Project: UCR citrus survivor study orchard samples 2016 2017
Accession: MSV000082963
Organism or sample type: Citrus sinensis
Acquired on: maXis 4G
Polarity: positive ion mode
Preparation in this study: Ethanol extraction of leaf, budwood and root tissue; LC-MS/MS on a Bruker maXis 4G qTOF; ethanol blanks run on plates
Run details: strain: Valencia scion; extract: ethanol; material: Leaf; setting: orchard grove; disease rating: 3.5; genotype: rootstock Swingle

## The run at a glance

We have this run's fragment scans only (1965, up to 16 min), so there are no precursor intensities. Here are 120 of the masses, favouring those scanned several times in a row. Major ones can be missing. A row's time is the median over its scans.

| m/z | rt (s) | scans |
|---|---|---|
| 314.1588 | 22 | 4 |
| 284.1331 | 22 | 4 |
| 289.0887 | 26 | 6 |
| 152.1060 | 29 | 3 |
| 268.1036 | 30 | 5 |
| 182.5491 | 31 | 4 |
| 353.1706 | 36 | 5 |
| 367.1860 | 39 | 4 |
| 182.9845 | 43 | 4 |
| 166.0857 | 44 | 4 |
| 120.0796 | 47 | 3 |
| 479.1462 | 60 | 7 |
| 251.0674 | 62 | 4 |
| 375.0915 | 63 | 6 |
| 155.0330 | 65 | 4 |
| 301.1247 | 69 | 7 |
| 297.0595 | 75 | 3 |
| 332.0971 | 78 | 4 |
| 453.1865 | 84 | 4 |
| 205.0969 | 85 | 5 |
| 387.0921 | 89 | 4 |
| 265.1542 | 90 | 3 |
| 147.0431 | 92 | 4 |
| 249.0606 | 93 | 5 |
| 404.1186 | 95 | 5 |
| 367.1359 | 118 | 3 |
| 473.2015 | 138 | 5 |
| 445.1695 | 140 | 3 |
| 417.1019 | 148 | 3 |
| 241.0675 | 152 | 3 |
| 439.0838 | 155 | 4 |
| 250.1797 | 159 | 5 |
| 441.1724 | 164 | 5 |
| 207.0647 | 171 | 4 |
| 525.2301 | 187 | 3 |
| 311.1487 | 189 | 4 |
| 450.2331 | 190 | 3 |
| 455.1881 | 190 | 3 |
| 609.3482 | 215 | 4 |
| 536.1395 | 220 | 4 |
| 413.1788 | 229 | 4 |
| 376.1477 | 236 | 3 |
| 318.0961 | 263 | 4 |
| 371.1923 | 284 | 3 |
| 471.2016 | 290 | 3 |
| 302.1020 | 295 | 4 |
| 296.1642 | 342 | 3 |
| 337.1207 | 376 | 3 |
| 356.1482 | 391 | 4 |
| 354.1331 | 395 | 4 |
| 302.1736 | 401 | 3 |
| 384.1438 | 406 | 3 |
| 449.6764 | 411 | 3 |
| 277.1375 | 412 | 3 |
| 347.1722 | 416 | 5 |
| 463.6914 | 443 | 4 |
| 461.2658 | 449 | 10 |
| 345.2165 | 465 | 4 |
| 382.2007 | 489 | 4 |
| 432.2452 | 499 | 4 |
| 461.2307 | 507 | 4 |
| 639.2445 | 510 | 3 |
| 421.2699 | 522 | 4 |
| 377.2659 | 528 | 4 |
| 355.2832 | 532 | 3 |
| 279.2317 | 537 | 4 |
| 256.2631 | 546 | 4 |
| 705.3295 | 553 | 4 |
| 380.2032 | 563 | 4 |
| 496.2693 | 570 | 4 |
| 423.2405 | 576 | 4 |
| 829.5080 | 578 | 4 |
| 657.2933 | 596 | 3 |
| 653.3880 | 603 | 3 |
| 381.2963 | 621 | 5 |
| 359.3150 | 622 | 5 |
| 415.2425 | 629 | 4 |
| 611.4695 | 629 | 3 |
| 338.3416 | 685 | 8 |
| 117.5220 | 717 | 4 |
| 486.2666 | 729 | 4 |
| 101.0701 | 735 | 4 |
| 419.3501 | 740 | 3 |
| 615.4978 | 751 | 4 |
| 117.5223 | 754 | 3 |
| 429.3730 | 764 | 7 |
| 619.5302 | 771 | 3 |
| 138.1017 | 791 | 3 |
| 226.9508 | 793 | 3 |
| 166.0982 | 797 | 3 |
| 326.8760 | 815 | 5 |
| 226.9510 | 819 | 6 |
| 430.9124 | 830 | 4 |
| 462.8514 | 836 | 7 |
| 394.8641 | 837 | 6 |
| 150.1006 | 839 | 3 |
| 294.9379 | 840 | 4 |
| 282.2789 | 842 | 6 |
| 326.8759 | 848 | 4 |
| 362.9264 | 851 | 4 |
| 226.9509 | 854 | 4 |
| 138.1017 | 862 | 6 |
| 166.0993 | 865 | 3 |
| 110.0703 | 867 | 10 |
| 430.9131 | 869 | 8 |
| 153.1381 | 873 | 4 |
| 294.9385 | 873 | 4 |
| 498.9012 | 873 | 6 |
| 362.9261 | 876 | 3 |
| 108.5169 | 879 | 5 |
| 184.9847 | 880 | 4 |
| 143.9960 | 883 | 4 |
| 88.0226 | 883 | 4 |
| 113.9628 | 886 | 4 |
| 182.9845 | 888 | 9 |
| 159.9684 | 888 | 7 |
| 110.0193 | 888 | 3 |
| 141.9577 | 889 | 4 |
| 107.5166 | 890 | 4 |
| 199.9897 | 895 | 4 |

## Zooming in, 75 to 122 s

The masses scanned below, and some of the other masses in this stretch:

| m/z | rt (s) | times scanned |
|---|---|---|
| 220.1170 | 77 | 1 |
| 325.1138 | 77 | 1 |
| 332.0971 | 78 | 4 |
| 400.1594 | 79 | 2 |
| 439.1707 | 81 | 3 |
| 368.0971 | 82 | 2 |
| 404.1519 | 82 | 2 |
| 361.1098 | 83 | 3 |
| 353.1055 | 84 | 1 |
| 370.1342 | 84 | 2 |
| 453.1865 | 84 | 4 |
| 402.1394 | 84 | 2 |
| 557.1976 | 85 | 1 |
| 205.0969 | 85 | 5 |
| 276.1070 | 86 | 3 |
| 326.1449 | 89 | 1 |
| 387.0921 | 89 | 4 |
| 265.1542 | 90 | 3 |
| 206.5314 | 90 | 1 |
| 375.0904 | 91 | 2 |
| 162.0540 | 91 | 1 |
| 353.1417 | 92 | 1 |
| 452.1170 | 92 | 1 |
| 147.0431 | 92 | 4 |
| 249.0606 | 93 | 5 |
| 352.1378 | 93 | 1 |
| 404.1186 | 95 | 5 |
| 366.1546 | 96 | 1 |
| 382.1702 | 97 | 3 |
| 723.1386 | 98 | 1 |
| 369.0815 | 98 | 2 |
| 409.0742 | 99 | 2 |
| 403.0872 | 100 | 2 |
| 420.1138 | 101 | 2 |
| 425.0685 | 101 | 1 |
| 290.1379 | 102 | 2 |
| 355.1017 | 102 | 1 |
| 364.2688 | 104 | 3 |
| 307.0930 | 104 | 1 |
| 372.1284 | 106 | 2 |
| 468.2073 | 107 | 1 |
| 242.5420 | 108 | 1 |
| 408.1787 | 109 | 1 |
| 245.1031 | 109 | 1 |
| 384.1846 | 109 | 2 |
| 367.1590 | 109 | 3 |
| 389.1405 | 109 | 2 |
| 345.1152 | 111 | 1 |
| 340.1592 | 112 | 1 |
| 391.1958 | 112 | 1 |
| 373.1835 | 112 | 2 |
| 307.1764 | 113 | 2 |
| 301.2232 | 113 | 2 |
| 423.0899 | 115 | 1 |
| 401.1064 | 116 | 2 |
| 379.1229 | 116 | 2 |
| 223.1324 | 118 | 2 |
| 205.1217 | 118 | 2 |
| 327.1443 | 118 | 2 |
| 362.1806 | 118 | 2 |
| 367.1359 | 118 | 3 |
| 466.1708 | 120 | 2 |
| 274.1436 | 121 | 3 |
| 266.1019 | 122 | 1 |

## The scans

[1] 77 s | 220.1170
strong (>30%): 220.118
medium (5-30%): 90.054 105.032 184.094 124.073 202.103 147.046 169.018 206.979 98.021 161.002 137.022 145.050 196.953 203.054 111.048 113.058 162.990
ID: Best ion formula, uncertain: C9H18NO5+.

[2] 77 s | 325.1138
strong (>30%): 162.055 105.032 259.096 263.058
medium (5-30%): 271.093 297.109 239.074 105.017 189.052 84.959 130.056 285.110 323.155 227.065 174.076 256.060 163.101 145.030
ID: Composition C12H21O10+; not identified further. This scan alone may not settle the call. Much of the strong signal is not assigned to this ion.

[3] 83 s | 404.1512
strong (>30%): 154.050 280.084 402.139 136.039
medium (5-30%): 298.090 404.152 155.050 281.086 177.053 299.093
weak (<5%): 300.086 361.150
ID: Formula candidates: C15H27NNaO10+ 0.14. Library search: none.

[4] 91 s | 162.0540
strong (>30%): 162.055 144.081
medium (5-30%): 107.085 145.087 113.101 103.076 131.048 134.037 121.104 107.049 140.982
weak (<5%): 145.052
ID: Composition C9H8NO2+; not identified further. Much of the strong signal is not assigned to this ion.

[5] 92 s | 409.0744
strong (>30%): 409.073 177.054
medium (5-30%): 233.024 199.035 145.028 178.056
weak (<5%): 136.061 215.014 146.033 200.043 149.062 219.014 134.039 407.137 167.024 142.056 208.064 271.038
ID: [M+Na]+ of C16H18O11, probably O-Feruloylgalactaric acid, COc1cc(C=CC(=O)OC(C(=O)O)C(O)C(O)C(O)C(=O)O)ccc1O. Confidence 0.81. Likely class: Organooxygen compounds.
Structure candidates for C16H18O11 [M+Na]+, most likely first: O-Feruloylgalactaric acid, COc1cc(C=CC(=O)OC(C(=O)O)C(O)C(O)C(O)C(=O)O)ccc1O (0.81) | other (0.19)
Annotated peaks: 409.073 precursor | 219.014 C7H7O8+ | 215.014 C6H8NaO7+ | 199.035 C10H8NaO3+ | 177.054 C10H9O3+ feruloyl acylium | 145.028 C9H5O2+

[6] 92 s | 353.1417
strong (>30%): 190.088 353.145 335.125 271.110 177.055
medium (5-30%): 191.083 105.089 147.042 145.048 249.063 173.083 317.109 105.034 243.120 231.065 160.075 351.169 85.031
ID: Low-mass fragments fit 105.089 C5H13O2+. No confident formula. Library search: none.

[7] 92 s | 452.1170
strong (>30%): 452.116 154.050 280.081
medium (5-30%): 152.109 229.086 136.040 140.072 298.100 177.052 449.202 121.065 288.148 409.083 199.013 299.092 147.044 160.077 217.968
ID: Best ion formula, uncertain: C20H22NO11+. This scan alone may not settle the call.

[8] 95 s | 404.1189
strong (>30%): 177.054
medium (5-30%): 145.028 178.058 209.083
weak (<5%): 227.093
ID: Appears at about the same time as scan 5, and the two masses fit one molecule, C16H18O11, as [M+Na]+ there and [M+NH4]+ here. [M+NH4]+ of C16H18O11, probably O-Feruloylgalactaric acid, COc1cc(C=CC(=O)OC(C(=O)O)C(O)C(O)C(O)C(=O)O)ccc1O. Confidence 0.80.
Structure candidates for C16H18O11 [M+NH4]+, most likely first: O-Feruloylgalactaric acid, COc1cc(C=CC(=O)OC(C(=O)O)C(O)C(O)C(O)C(=O)O)ccc1O (0.80) | other (0.20)
Annotated peaks: 227.093 C11H15O5+ | 177.054 C10H9O3+ feruloyl acylium | 145.028 C9H5O2+

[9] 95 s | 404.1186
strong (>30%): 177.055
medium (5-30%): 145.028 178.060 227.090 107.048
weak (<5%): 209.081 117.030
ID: Appears at about the same time as scan 5, and together they fit one molecule, C16H18O11, as [M+Na]+ there and [M+NH4]+ here. [M+NH4]+ of C16H18O11, probably O-Feruloylgalactaric acid, COc1cc(C=CC(=O)OC(C(=O)O)C(O)C(O)C(O)C(=O)O)ccc1O. Confidence 0.78.
Structure candidates for C16H18O11 [M+NH4]+, most likely first: O-Feruloylgalactaric acid, COc1cc(C=CC(=O)OC(C(=O)O)C(O)C(O)C(O)C(=O)O)ccc1O (0.78) | other (0.22)
Annotated peaks: 227.090 C11H15O5+ | 209.081 C11H13O4+ | 177.055 C10H9O3+ feruloyl acylium | 145.028 C9H5O2+ | 107.048 C7H7O+

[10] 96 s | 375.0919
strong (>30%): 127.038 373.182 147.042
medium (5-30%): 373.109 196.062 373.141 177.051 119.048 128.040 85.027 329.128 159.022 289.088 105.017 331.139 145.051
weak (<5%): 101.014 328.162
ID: Best ion formula, uncertain: C15H19O11+. This scan alone may not settle the call. Much of the strong signal is not assigned to this ion.

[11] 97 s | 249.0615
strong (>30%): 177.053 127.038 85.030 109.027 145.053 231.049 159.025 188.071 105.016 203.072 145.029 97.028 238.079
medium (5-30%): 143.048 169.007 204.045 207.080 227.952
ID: Best ion formula, uncertain: C9H13O8+. This scan alone may not settle the call.

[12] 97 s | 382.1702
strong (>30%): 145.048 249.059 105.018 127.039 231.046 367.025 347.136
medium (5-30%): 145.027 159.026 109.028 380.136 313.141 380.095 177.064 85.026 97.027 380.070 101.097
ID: Best ion formula, uncertain: C15H28NO10+. Confidence 0.58.
Annotated peaks: 347.136 C15H23O9+ (loss of H2O + NH3) | 249.059 C9H13O8+ | 145.048 C6H9O4+ | 145.027 C9H5O2+ | 127.039 C6H7O3+ | 109.028 C6H5O2+ | 105.018 C3H5O4+ | 101.097 C6H13O+ | 97.027 C5H5O2+

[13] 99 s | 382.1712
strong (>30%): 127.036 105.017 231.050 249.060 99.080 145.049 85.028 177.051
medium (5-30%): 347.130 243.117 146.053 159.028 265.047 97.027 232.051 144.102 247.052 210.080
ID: Low-mass fragments fit 105.017 C3H5O4+, 85.028 C4H5O2+. No confident formula. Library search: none.

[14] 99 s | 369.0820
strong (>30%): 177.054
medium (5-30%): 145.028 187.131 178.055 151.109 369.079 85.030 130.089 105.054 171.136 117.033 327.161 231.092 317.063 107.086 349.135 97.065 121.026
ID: Best ion formula, uncertain: C16H17O10+. Confidence 0.54.
Annotated peaks: 369.079 precursor | 177.054 C10H9O3+ | 145.028 C9H5O2+ | 117.033 C8H5O+ | 107.086 C8H11+ | 105.054 C4H9O3+ | 97.065 C6H9O+

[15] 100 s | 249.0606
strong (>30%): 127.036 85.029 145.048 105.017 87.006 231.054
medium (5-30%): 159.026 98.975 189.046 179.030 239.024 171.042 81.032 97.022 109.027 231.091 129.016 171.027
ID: Low-mass fragments fit 105.017 C3H5O4+, 85.029 C4H5O2+. No confident formula. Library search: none.

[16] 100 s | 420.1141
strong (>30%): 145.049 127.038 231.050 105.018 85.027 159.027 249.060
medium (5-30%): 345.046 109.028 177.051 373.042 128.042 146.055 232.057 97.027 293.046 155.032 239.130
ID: C16H22NO12+; most likely C16H18O12 as [M+NH4]+. No structure assigned. Confidence 0.78.
Structure candidates for C16H18O12 [M+NH4]+, most likely first: O=C(O)CC(=O)OCC1OC(Oc2ccc(C(=O)O)cc2O)C(O)C(O)C1O (in silico) (0.06) | O=C(O)CC(=O)OCC1OC(Oc2ccc(O)cc2C(=O)O)C(O)C(O)C1O (in silico) (0.05) | other (0.89)
Annotated peaks: 345.046 C13H13O11+ (loss of C3H9NO) | 249.060 C9H13O8+ | 231.050 C9H11O7+ | 159.027 C6H7O5+ | 155.032 C7H7O4+ | 145.049 C6H9O4+ | 127.038 C6H7O3+ | 109.028 C6H5O2+ | 105.018 C3H5O4+ | 97.027 C5H5O2+ | 85.027 C4H5O2+

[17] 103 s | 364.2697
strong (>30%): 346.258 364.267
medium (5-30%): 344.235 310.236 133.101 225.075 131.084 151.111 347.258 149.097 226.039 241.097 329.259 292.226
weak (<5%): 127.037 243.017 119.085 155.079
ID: C18H38NO6+; most likely C18H37NO6 as [M+H]+. No structure assigned. This scan alone may not settle the call. Confidence 0.91.
Structure candidates for C18H37NO6 [M+H]+, most likely first: OCCCC(O)CCCCCCCCC(O)C1NC(CO)C(O)C1O (0.10) | OCCCC(O)C(O)CCCCCCCCC1NC(CO)C(O)C1O (0.04) | OCCCCC(O)CCCCCCCC(O)C1NC(CO)C(O)C1O (in silico) (0.04) | other (0.82)
Annotated peaks: 364.267 precursor | 346.258 C18H36NO5+ (loss of H2O) | 310.236 C18H32NO3+ (loss of 3 H2O) | 292.226 C18H30NO2+ | 151.111 C10H15O+ | 149.097 C10H13O+ | 133.101 C10H13+ | 131.084 C10H11+ | 119.085 C9H11+

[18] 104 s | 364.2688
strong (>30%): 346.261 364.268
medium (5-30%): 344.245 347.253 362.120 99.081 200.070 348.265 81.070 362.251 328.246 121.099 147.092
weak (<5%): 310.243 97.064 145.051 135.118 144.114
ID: C18H38NO6+; most likely C18H37NO6 as [M+H]+. No structure assigned. This scan alone may not settle the call. Confidence 0.72.
Annotated peaks: 364.268 precursor | 346.261 C18H36NO5+ (loss of H2O) | 328.246 C18H34NO4+ (loss of 2 H2O) | 145.051 C6H9O4+ | 135.118 C10H15+ | 99.081 C6H11O+ | 97.064 C6H9O+ | 81.070 C6H9+

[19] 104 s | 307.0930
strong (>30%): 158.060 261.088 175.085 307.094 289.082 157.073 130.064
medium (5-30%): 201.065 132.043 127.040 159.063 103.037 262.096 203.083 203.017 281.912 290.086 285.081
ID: Best ion formula, uncertain: C14H15N2O6+. Confidence 0.57.
Annotated peaks: 307.094 precursor | 289.082 C14H13N2O5+ (loss of H2O) | 261.088 C13H13N2O4+ (loss of CH2O2) | 203.083 C11H11N2O2+ | 201.065 C11H9N2O2+ | 175.085 C10H11N2O+ | 158.060 C10H8NO+ | 132.043 C8H6NO+ | 130.064 C9H8N+ | 127.040 C6H7O3+

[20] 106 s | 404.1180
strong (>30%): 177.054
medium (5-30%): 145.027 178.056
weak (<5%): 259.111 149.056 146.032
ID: This mass peaks at the same time as that of scan 5, and the two masses fit one molecule, C16H18O11, as [M+Na]+ there and [M+NH4]+ here. [M+NH4]+ of C16H18O11, probably O-Feruloylgalactaric acid, COc1cc(C=CC(=O)OC(C(=O)O)C(O)C(O)C(O)C(=O)O)ccc1O. Confidence 0.82. Likely class: Organooxygen compounds.
Structure candidates for C16H18O11 [M+NH4]+, most likely first: O-Feruloylgalactaric acid, COc1cc(C=CC(=O)OC(C(=O)O)C(O)C(O)C(O)C(=O)O)ccc1O (0.82) | other (0.18)
Annotated peaks: 177.054 C10H9O3+ feruloyl acylium | 145.027 C9H5O2+

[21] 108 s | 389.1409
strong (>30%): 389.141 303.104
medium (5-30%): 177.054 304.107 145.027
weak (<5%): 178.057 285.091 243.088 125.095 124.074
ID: C15H26NaO10+; most likely C15H26O10 as [M+Na]+. No structure assigned. Confidence 0.81.
Annotated peaks: 389.141 precursor | 303.104 C11H20NaO8+ (loss of C4H6O2) | 177.054 C10H9O3+

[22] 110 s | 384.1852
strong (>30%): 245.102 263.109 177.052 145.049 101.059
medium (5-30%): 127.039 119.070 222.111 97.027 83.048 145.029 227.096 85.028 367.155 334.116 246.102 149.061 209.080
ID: Comes out with scan 21, and together they fit one molecule, C15H26O10, as [M+Na]+ there and [M+NH4]+ here. So this ion is probably C15H30NO10+.

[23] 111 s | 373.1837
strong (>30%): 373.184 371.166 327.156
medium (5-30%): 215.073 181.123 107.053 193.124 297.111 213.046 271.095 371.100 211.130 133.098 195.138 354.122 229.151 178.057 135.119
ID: Best ion formula, uncertain: C16H30NaO8+. Another ion of the same compound would help confirm this.

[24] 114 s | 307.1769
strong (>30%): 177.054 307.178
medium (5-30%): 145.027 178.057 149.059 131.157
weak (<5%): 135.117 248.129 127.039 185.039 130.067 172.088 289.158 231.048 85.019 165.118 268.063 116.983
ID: [M+H]+ of C15H22N4O3, probably Feruloyl agmatine, COc1cc(C=CC(=O)NCCCCNC(=N)N)ccc1O. Confidence 0.81. Likely class: Cinnamic acids and derivatives.
Structure candidates for C15H22N4O3 [M+H]+, most likely first: Feruloyl agmatine, COc1cc(C=CC(=O)NCCCCNC(=N)N)ccc1O (0.81) | other (0.19)
Annotated peaks: 307.178 precursor | 177.054 C10H9O3+ feruloyl acylium | 149.059 C9H9O2+ (piece *C=Cc1ccc(O)c(OC)c1) | 145.027 C9H5O2+ | 135.117 C10H15+

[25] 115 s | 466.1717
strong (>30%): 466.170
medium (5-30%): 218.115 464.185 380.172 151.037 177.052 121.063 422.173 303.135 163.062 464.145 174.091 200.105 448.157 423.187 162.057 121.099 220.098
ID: [M+H]+ of C24H24FN5O2S; best candidate, uncertain: Trelanserin, NC(=O)Cn1c(=O)cc(CCN2CCN(c3nccc4sccc34)CC2)c2ccc(F)cc21. Confidence 0.56.
Structure candidates for C24H24FN5O2S [M+H]+, most likely first: Trelanserin, NC(=O)Cn1c(=O)cc(CCN2CCN(c3nccc4sccc34)CC2)c2ccc(F)cc21 (0.56) | other (0.44)
Annotated peaks: 466.170 precursor | 448.157 C24H23FN5OS+ (loss of H2O) | 303.135 C21H19O2+ | 220.098 C10H11FN5+

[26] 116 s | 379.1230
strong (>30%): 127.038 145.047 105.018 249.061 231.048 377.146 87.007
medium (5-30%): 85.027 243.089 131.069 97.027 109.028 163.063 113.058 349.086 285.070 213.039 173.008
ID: C15H23O11+; most likely C15H22O11 as [M+H]+. No structure assigned. Confidence 0.80.
Annotated peaks: 249.061 C9H13O8+ | 231.048 C9H11O7+ | 213.039 C9H9O6+ | 173.008 C6H5O6+ | 131.069 C6H11O3+ | 127.038 C6H7O3+ | 113.058 C6H9O2+ | 109.028 C6H5O2+ | 105.018 C3H5O4+ | 97.027 C5H5O2+ | 87.007 C3H3O3+

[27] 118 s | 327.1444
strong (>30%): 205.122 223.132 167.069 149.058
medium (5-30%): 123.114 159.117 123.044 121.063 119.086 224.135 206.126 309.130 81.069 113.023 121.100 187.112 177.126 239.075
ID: Best ion formula, uncertain: C16H23O7+. Confidence 0.74.
Annotated peaks: 223.132 C13H19O3+ | 205.122 C13H17O2+ | 187.112 C13H15O+ | 177.126 C12H17O+ | 167.069 C9H11O3+ | 159.117 C12H15+ | 149.058 C9H9O2+ | 123.044 C7H7O2+ | 121.100 C9H13+ | 119.086 C9H11+ | 113.023 C5H5O3+ | 81.069 C6H9+

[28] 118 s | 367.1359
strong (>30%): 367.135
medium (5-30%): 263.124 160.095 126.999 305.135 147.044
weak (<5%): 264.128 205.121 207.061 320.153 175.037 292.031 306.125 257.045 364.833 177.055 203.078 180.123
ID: Best ion formula, uncertain: C16H24NaO8+. Confidence 0.57.
Annotated peaks: 367.135 precursor | 305.135 C15H22NaO5+ (loss of CH2O3) | 263.124 C13H20NaO4+ | 207.061 C9H12NaO4+ | 177.055 C10H9O3+ | 175.037 C8H8NaO3+ | 147.044 C9H7O2+ | 126.999 C3H4NaO4+

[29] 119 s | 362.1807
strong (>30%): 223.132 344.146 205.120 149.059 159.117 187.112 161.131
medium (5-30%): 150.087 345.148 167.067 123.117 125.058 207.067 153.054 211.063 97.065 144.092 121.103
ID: C16H28NO8+; most likely C16H24O8 as [M+NH4]+. No structure assigned. This scan alone may not settle the call. Confidence 0.81.
Annotated peaks: 223.132 C13H19O3+ | 187.112 C13H15O+ | 159.117 C12H15+ | 153.054 C8H9O3+ | 149.059 C9H9O2+ | 123.117 C9H15+ | 97.065 C6H9O+

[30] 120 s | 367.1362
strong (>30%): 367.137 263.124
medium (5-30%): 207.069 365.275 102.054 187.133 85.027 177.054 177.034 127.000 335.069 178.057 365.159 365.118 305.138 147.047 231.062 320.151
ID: Elutes with scan 29, and together they fit one molecule, C16H24O8, as [M+NH4]+ there and [M+Na]+ here. The ion is then C16H24NaO8+.

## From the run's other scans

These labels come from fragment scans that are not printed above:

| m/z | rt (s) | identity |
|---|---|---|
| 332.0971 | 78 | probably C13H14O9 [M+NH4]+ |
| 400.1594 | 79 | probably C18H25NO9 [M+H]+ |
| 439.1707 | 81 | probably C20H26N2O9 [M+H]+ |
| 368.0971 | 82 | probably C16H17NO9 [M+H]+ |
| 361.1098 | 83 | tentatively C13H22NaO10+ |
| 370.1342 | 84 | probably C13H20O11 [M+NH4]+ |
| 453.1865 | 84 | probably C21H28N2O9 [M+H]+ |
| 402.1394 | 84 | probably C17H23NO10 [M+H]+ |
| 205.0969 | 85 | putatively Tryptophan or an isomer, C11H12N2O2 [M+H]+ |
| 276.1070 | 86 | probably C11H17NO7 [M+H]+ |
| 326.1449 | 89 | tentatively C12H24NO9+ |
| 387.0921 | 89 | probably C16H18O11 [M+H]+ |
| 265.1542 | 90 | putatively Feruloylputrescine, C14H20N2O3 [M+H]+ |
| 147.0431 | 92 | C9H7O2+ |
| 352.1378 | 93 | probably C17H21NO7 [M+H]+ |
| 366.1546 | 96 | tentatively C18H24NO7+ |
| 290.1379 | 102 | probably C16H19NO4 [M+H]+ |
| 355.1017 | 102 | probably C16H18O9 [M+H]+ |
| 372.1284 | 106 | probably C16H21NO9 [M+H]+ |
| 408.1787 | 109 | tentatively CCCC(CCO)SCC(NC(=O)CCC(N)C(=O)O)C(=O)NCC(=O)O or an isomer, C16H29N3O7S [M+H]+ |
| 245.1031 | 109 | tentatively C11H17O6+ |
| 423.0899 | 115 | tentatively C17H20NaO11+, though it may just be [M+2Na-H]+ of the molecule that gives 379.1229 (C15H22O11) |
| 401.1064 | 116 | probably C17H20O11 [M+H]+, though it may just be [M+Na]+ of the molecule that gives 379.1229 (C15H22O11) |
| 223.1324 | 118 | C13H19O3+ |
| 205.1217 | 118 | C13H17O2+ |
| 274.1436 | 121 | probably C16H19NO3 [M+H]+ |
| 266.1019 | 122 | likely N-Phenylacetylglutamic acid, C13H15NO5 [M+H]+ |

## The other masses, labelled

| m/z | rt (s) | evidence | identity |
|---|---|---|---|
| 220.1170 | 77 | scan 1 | tentatively C9H18NO5+ |
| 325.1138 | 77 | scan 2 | probably C12H21O10+ (the spectrum may be mixed) |
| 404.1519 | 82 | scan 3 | unlabelled |
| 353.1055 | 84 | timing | probably [M+H]+ of the molecule that gives 370.1342 (C13H20O11) |
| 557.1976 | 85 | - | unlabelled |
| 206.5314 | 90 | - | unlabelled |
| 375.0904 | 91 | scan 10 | tentatively C15H19O11+ (the spectrum may be mixed) |
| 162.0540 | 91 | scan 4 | probably C9H8NO2+ (the spectrum may be mixed) |
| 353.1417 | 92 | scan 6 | unlabelled |
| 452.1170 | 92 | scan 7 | tentatively C20H22NO11+ |
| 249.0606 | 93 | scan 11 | tentatively C9H13O8+ |
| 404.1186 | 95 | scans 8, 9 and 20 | likely O-Feruloylgalactaric acid, C16H18O11 [M+NH4]+ |
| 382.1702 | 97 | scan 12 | tentatively C15H28NO10+ |
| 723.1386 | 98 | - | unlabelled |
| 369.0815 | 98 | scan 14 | tentatively C16H17O10+ |
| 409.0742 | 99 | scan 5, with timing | probably [M+Na]+ of the molecule that gives 404.1186 (likely O-Feruloylgalactaric acid) |
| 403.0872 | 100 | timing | probably [M+H]+ of the molecule that gives 420.1138 (C16H18O12) |
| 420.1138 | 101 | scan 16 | probably C16H18O12 [M+NH4]+ |
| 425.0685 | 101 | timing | probably [M+Na]+ of the molecule that gives 420.1138 (C16H18O12) |
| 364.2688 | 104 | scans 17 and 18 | probably C18H37NO6 [M+H]+ |
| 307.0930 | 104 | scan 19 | tentatively C14H15N2O6+ |
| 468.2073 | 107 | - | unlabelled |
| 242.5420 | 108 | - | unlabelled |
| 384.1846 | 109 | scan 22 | probably C15H26O10 [M+NH4]+ (the spectrum may be mixed) |
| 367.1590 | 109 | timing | probably [M+H]+ of the molecule that gives 384.1846 (C15H26O10) |
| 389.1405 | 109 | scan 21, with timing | probably [M+Na]+ of the molecule that gives 384.1846 (C15H26O10) |
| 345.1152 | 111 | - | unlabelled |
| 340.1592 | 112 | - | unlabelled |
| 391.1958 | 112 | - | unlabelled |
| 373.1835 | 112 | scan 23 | tentatively C16H30NaO8+ |
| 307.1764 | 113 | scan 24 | likely Feruloyl agmatine, C15H22N4O3 [M+H]+ |
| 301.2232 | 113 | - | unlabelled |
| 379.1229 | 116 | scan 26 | probably C15H22O11 [M+H]+ |
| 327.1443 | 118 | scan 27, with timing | probably [M+H-H2O]+ of the molecule that gives 362.1806 (C16H24O8) |
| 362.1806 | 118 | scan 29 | probably C16H24O8 [M+NH4]+ |
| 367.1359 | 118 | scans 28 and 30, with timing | probably [M+Na]+ of the molecule that gives 362.1806 (C16H24O8) |
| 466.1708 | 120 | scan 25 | tentatively Trelanserin, C24H24FN5O2S [M+H]+ |

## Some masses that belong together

- At 84 s, 2 masses probably come from one molecule, C13H20O11: 370.1342 [M+NH4]+ and 353.1055 [M+H]+.
- At 95 s, 2 masses probably come from one molecule, likely O-Feruloylgalactaric acid (C16H18O11): 404.1186 [M+NH4]+ and 409.0742 [M+Na]+.
- At 101 s, 3 masses probably come from one molecule, C16H18O12: 420.1138 [M+NH4]+, 403.0872 [M+H]+ and 425.0685 [M+Na]+.
- At 109 s, 3 masses probably come from one molecule, C15H26O10: 384.1846 [M+NH4]+, 367.1590 [M+H]+ and 389.1405 [M+Na]+.
- At 118 s, 3 masses probably come from one molecule, C16H24O8: 362.1806 [M+NH4]+, 367.1359 [M+Na]+ and 327.1443 [M+H-H2O]+.